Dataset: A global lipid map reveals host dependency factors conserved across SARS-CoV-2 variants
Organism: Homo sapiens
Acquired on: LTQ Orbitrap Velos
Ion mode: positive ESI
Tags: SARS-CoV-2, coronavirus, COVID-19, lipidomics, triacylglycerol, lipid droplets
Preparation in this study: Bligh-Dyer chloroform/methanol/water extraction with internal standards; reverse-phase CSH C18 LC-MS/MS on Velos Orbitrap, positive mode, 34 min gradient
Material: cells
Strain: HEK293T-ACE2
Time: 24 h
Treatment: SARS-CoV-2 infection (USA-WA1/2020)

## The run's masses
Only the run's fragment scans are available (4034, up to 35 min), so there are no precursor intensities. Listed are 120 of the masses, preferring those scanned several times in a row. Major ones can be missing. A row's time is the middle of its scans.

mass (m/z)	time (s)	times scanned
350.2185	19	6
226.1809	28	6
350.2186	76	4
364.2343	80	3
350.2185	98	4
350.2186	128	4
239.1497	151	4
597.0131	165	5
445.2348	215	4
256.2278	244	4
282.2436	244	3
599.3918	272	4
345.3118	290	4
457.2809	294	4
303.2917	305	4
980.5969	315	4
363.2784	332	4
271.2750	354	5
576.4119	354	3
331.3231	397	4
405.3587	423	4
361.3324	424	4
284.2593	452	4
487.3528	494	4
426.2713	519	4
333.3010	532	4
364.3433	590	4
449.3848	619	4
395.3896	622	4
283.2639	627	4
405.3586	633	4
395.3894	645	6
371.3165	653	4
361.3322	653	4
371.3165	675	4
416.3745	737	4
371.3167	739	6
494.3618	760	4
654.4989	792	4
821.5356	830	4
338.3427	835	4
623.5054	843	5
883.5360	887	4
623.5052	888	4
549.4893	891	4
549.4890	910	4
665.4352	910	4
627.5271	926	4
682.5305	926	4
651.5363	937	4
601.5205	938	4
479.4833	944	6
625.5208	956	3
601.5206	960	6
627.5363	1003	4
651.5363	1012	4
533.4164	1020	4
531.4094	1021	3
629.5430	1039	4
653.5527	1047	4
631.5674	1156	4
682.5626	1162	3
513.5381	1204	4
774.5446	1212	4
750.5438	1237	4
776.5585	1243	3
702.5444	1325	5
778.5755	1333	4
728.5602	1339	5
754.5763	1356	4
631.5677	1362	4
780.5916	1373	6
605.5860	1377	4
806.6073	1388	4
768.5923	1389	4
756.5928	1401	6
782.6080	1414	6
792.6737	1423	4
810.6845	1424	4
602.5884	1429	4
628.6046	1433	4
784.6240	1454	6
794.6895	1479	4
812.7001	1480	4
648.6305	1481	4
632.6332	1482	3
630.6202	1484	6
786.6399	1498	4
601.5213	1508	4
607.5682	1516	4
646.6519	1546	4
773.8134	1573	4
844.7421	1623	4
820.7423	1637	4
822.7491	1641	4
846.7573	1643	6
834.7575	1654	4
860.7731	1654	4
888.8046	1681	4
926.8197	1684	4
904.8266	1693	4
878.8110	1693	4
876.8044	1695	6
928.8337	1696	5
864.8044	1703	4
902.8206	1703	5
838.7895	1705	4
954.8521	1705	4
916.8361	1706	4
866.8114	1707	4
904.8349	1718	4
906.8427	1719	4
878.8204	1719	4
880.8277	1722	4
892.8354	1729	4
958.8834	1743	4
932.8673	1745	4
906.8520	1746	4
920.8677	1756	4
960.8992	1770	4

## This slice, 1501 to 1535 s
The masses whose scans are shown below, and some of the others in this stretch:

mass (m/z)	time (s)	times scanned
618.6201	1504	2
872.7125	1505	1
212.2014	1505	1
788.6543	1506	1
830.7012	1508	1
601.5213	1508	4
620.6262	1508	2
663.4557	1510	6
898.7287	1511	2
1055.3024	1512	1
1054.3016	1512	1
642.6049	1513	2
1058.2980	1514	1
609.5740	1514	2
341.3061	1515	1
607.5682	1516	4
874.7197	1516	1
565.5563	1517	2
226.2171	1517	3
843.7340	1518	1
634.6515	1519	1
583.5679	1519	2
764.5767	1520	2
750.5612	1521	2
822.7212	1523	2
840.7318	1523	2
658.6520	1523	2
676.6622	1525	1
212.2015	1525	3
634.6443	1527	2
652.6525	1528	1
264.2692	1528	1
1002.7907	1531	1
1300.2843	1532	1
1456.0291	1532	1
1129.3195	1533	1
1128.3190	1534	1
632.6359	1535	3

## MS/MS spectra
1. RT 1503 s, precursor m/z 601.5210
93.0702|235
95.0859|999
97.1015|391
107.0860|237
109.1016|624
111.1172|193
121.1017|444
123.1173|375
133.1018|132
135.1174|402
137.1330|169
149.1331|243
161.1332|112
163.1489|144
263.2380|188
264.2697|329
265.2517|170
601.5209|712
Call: C39H69O4+; most likely C39H70O5 as [M+H-H2O]+. No structure assigned.
Peaks: 93.0702 C7H9+; 95.0859 C7H11+; 97.1015 C7H13+; 107.0860 C8H11+; 109.1016 C8H13+; 111.1172 C8H15+; 121.1017 C9H13+; 123.1173 C9H15+; 133.1018 C10H13+; 135.1174 C10H15+; 137.1330 C10H17+; 149.1331 C11H17+; 161.1332 C12H17+; 163.1489 C12H19+; 263.2380 C18H31O+; 601.5209 C39H69O4+ precursor

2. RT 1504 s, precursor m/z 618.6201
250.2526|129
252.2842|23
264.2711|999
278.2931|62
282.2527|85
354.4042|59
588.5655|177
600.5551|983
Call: Level 3: Cer 18:1;O2/23:0 | C41H81NO3 | [M+H-H2O]+.

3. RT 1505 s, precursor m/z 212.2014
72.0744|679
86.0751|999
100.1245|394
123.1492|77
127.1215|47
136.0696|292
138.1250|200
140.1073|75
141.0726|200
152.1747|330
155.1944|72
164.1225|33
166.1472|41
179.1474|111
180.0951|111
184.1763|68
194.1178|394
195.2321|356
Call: Best ion formula, uncertain: C13H26NO+. Much of the strong signal is not assigned to this ion.

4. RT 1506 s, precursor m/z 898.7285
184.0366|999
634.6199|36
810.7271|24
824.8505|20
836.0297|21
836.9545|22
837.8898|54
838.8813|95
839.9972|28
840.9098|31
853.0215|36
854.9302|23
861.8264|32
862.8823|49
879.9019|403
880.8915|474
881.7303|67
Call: Best ion formula, uncertain: C52H101NO8P+. Class: Glycerophospholipids. This scan alone may not settle the call.
Peaks: 184.0366 C8H8O5+•

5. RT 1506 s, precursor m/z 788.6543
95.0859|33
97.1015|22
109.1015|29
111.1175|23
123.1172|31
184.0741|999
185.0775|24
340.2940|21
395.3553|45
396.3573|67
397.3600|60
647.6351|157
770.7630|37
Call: Formula only (level 4): ion C45H91NO7P+; adduct uncertain.
Peaks: 184.0741 C5H15NO4P+; 395.3553 C25H47O3+; 647.6351 C43H83O3+

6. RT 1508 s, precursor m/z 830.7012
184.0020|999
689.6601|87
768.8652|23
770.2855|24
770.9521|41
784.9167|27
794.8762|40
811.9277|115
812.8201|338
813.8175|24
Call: Probably PC O-40:1, C48H96NO7P, as [M+H]+. This scan alone may not settle the call.
Peaks: 184.0020 C3H7NO6P+; 689.6601 C42H90O4P+

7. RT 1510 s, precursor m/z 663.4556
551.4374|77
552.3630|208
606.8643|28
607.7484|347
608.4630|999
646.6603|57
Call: Ion formula C42H64O4P+; adduct and structure open. This scan alone may not settle the call. Much of the strong signal is not assigned to this ion.

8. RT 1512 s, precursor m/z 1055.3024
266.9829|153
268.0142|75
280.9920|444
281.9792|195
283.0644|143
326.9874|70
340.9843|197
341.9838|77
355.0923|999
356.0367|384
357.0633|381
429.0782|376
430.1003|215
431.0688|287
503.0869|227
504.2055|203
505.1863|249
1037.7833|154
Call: Likely siloxane background ion. This scan alone may not settle the call.

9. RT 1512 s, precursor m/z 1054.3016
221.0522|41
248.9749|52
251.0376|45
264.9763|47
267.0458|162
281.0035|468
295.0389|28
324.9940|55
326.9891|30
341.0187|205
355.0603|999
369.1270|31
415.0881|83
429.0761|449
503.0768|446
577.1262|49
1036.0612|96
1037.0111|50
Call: Likely siloxane background ion. This scan alone may not settle the call.

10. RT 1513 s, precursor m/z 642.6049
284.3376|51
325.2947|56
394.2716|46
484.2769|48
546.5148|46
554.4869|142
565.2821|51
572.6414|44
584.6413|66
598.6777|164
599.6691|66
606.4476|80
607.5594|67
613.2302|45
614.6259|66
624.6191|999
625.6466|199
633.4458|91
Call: Best ion formula, uncertain: C39H80NO5+.

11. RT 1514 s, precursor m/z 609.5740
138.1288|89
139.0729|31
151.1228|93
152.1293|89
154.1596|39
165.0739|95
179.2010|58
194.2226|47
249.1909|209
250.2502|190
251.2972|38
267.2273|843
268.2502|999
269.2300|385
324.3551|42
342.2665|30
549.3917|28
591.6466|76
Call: Best ion formula, uncertain: C39H75O4+. What was isolated is the M+2 isotope of that ion.

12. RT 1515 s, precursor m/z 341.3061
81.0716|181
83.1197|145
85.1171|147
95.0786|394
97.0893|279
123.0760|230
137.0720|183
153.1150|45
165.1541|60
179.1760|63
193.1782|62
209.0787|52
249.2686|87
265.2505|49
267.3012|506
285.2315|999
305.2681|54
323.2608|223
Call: Best ion formula, uncertain: C21H41O3+. This scan alone may not settle the call. Much of the strong signal is not assigned to this ion.

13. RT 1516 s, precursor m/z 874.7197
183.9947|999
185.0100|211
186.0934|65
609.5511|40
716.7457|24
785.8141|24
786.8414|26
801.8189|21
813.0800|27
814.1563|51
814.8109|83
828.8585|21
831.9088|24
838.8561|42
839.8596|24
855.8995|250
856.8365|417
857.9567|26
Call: A weak lead: PC 42:1, C50H98NO8P, [M+H]+. What was isolated is the M+2 isotope of that ion.

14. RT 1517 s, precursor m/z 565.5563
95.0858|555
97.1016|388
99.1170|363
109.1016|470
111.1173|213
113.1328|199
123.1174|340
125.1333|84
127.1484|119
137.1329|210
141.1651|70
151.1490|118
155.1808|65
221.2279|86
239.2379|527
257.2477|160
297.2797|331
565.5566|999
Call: Best ion formula, uncertain: C37H73O3+. Another ion of the same compound would help confirm this.
Peaks: 95.0858 C7H11+; 97.1016 C7H13+; 99.1170 C7H15+; 109.1016 C8H13+; 111.1173 C8H15+; 113.1328 C8H17+; 123.1174 C9H15+; 125.1333 C9H17+; 127.1484 C9H19+; 137.1329 C10H17+; 141.1651 C10H21+; 151.1490 C11H19+; 155.1808 C11H23+; 221.2279 C16H29+; 239.2379 C16H31O+; 257.2477 C16H33O2+; 297.2797 C19H37O2+; 565.5566 C37H73O3+ precursor

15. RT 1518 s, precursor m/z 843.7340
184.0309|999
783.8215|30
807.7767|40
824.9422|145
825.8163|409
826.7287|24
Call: Probably SM 44:1;O2, C49H99N2O6P, as [M+H]+. This scan alone may not settle the call.

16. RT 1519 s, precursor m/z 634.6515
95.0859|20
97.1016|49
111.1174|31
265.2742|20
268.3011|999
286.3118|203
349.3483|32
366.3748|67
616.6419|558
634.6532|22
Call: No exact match. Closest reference: Cer 42:1;O2 ([M+H]+ 650.6446), shifted by -15.9949 (-O). Formula C42H83NO2, [M+H]+. Suggests one oxygen fewer (a deoxy form). Treat the relationship as a lead only.
Peaks: 95.0859 C7H11+; 97.1016 C7H13+; 111.1174 C8H15+; 268.3011 C18H38N+; 286.3118 C18H40NO+; 349.3483 C24H45O+; 366.3748 C24H48NO+; 616.6419 C42H82NO+ loss of H2O; 634.6532 C42H84NO2+ precursor

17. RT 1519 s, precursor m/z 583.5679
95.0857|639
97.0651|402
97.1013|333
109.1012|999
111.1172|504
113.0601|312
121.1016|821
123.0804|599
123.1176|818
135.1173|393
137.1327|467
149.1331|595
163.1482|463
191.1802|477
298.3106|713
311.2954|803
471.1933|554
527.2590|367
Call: Best ion formula, uncertain: C37H75O4+. This scan alone may not settle the call.
Peaks: 95.0857 C7H11+; 97.0651 C6H9O+; 97.1013 C7H13+; 109.1012 C8H13+; 111.1172 C8H15+; 113.0601 C6H9O2+; 121.1016 C9H13+; 123.0804 C8H11O+; 123.1176 C9H15+; 135.1173 C10H15+; 137.1327 C10H17+; 149.1331 C11H17+; 163.1482 C12H19+; 191.1802 C14H23+; 311.2954 C20H39O2+

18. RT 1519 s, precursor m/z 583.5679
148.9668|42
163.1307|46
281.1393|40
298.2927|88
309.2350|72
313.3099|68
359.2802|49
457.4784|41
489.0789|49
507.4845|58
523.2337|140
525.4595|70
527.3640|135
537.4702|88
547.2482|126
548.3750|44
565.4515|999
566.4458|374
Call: Ion formula C37H75O4+; adduct and structure open. This scan alone may not settle the call. Much of the strong signal is not assigned to this ion.

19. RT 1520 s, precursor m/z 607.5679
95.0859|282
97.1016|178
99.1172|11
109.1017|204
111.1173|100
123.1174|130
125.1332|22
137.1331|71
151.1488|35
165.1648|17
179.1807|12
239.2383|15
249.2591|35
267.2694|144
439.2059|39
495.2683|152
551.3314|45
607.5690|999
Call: C39H75O4+; most likely C39H76O5 as [M+H-H2O]+. No structure assigned. Class: Glycerolipids.
Peaks: 95.0859 C7H11+; 97.1016 C7H13+; 109.1017 C8H13+; 111.1173 C8H15+; 123.1174 C9H15+; 125.1332 C9H17+; 137.1331 C10H17+; 151.1488 C11H19+; 165.1648 C12H21+; 179.1807 C13H23+; 239.2383 C16H31O+; 249.2591 C18H33+; 267.2694 C18H35O+; 607.5690 C39H75O4+ precursor

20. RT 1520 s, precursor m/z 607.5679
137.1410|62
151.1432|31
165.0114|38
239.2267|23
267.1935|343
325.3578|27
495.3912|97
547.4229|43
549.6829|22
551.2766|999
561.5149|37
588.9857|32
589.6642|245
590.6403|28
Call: Ion formula C39H75O4+; adduct and structure open. This scan alone may not settle the call. Much of the strong signal is not assigned to this ion.

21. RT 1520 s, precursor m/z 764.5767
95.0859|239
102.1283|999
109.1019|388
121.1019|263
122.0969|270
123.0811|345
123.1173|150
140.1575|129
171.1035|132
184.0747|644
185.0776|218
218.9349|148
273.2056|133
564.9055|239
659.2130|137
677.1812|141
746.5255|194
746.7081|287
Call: Small ions: 123.1173 C9H15+, 123.0811 C8H11O+, 122.0969 C8H12N+, 121.1019 C9H13+, 109.1019 C8H13+, 102.1283 C6H16N+, 95.0859 C7H11+. No confident formula. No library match.

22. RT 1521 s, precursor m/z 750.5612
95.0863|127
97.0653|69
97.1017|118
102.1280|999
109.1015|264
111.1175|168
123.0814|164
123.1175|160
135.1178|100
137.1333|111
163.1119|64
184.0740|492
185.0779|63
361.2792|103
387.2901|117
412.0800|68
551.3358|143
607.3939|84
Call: Small ions: 137.1333 C10H17+, 135.1178 C10H15+, 123.1175 C9H15+, 123.0814 C8H11O+, 111.1175 C8H15+, 109.1015 C8H13+, 102.1280 C6H16N+, 97.1017 C7H13+, 97.0653 C6H9O+, 95.0863 C7H11+. No confident formula. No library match.

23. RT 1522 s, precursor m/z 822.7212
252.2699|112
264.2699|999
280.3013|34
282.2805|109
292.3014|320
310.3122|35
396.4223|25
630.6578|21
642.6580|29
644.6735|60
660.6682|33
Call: A weak lead: HexCer 44:1;O2, C50H97NO8, [M+H-H2O]+.
Peaks: 252.2699 C17H34N+; 264.2699 C18H34N+; 282.2805 C18H36NO+; 292.3014 C20H38N+; 644.6735 C44H86NO+

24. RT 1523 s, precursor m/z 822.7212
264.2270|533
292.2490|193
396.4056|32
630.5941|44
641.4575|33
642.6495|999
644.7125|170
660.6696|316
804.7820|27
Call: Ion formula C50H96NO7+; adduct and structure open. This scan alone may not settle the call.

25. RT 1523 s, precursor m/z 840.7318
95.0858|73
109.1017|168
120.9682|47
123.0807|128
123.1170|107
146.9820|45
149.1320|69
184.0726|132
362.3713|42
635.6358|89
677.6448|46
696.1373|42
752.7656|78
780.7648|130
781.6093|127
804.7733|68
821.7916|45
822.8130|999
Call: Best ion formula, uncertain: C50H98NO8+.

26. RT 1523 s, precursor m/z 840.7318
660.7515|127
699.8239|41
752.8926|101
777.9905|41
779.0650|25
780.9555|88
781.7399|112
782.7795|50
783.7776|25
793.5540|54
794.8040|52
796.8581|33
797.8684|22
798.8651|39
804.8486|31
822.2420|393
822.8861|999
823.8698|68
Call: Best ion formula, uncertain: C50H98NO8+.

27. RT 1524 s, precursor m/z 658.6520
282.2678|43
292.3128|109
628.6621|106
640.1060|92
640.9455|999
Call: Ion formula C44H84NO2+; adduct and structure open. This scan alone may not settle the call. Much of the strong signal is not assigned to this ion.

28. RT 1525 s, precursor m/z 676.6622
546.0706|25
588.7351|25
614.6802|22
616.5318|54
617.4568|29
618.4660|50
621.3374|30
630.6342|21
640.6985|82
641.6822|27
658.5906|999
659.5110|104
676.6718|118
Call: Likely inorganic or metal-containing ion.

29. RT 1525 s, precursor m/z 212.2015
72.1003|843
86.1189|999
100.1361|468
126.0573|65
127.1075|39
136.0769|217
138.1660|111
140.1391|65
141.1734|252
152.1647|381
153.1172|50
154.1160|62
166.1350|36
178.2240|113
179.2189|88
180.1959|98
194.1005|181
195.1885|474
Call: Best ion formula, uncertain: C13H26NO+. Much of the strong signal is not assigned to this ion.

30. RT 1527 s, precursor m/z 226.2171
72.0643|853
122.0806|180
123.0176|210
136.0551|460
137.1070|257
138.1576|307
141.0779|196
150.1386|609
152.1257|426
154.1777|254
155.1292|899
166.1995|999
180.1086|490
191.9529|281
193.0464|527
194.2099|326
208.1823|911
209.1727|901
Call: Best ion formula, uncertain: C14H28NO+. Another ion of the same compound would help confirm this. Much of the strong signal is not assigned to this ion.

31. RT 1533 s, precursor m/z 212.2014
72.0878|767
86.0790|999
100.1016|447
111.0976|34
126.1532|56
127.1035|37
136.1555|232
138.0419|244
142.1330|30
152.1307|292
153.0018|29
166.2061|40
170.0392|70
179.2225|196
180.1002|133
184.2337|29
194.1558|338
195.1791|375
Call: Best ion formula, uncertain: C13H26NO+. Much of the strong signal is not assigned to this ion.

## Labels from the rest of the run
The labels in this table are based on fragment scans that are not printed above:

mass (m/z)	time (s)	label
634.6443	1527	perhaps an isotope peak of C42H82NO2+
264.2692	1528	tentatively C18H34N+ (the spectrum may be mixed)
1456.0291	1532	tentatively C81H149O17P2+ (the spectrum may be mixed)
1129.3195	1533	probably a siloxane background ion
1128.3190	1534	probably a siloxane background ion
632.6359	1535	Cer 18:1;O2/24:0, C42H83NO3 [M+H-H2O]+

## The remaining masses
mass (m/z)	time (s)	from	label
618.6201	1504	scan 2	Cer 18:1;O2/23:0, C41H81NO3 [M+H-H2O]+
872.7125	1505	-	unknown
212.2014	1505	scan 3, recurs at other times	tentatively C13H26NO+ (the spectrum may be mixed) (perhaps background, or a peak's tail)
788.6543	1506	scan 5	C45H91NO7P+
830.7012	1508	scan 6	likely PC O-40:1, C48H96NO7P [M+H]+
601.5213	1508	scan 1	probably C39H70O5 [M+H-H2O]+
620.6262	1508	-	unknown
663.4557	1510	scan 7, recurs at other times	probably C42H64O4P+ (the spectrum may be mixed) (perhaps background, or a peak's tail)
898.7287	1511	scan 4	tentatively C52H101NO8P+
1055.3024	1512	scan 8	probably a siloxane background ion
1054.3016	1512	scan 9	probably a siloxane background ion
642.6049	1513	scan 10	tentatively C39H80NO5+
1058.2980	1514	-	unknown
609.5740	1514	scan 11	perhaps an isotope peak of C39H75O4+
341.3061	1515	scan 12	tentatively C21H41O3+ (the spectrum may be mixed)
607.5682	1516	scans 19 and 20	probably C39H76O5 [M+H-H2O]+
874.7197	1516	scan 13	perhaps an isotope peak of C50H99NO8P+
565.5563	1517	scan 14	tentatively C37H73O3+
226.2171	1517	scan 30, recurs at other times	tentatively C14H28NO+ (the spectrum may be mixed) (perhaps background, or a peak's tail)
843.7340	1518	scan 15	likely SM 44:1;O2, C49H99N2O6P [M+H]+
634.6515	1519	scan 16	probably C42H83NO2 [M+H]+
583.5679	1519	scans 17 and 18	tentatively C37H75O4+
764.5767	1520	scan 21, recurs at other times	unknown (perhaps background, or a peak's tail)
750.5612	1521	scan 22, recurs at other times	unknown (perhaps background, or a peak's tail)
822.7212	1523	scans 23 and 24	tentatively HexCer 44:1;O2, C50H97NO8 [M+H-H2O]+
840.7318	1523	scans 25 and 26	tentatively C50H98NO8+
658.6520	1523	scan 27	probably C44H84NO2+ (the spectrum may be mixed)
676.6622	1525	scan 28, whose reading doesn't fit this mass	unknown
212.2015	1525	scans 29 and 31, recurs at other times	tentatively C13H26NO+ (the spectrum may be mixed) (perhaps background, or a peak's tail)
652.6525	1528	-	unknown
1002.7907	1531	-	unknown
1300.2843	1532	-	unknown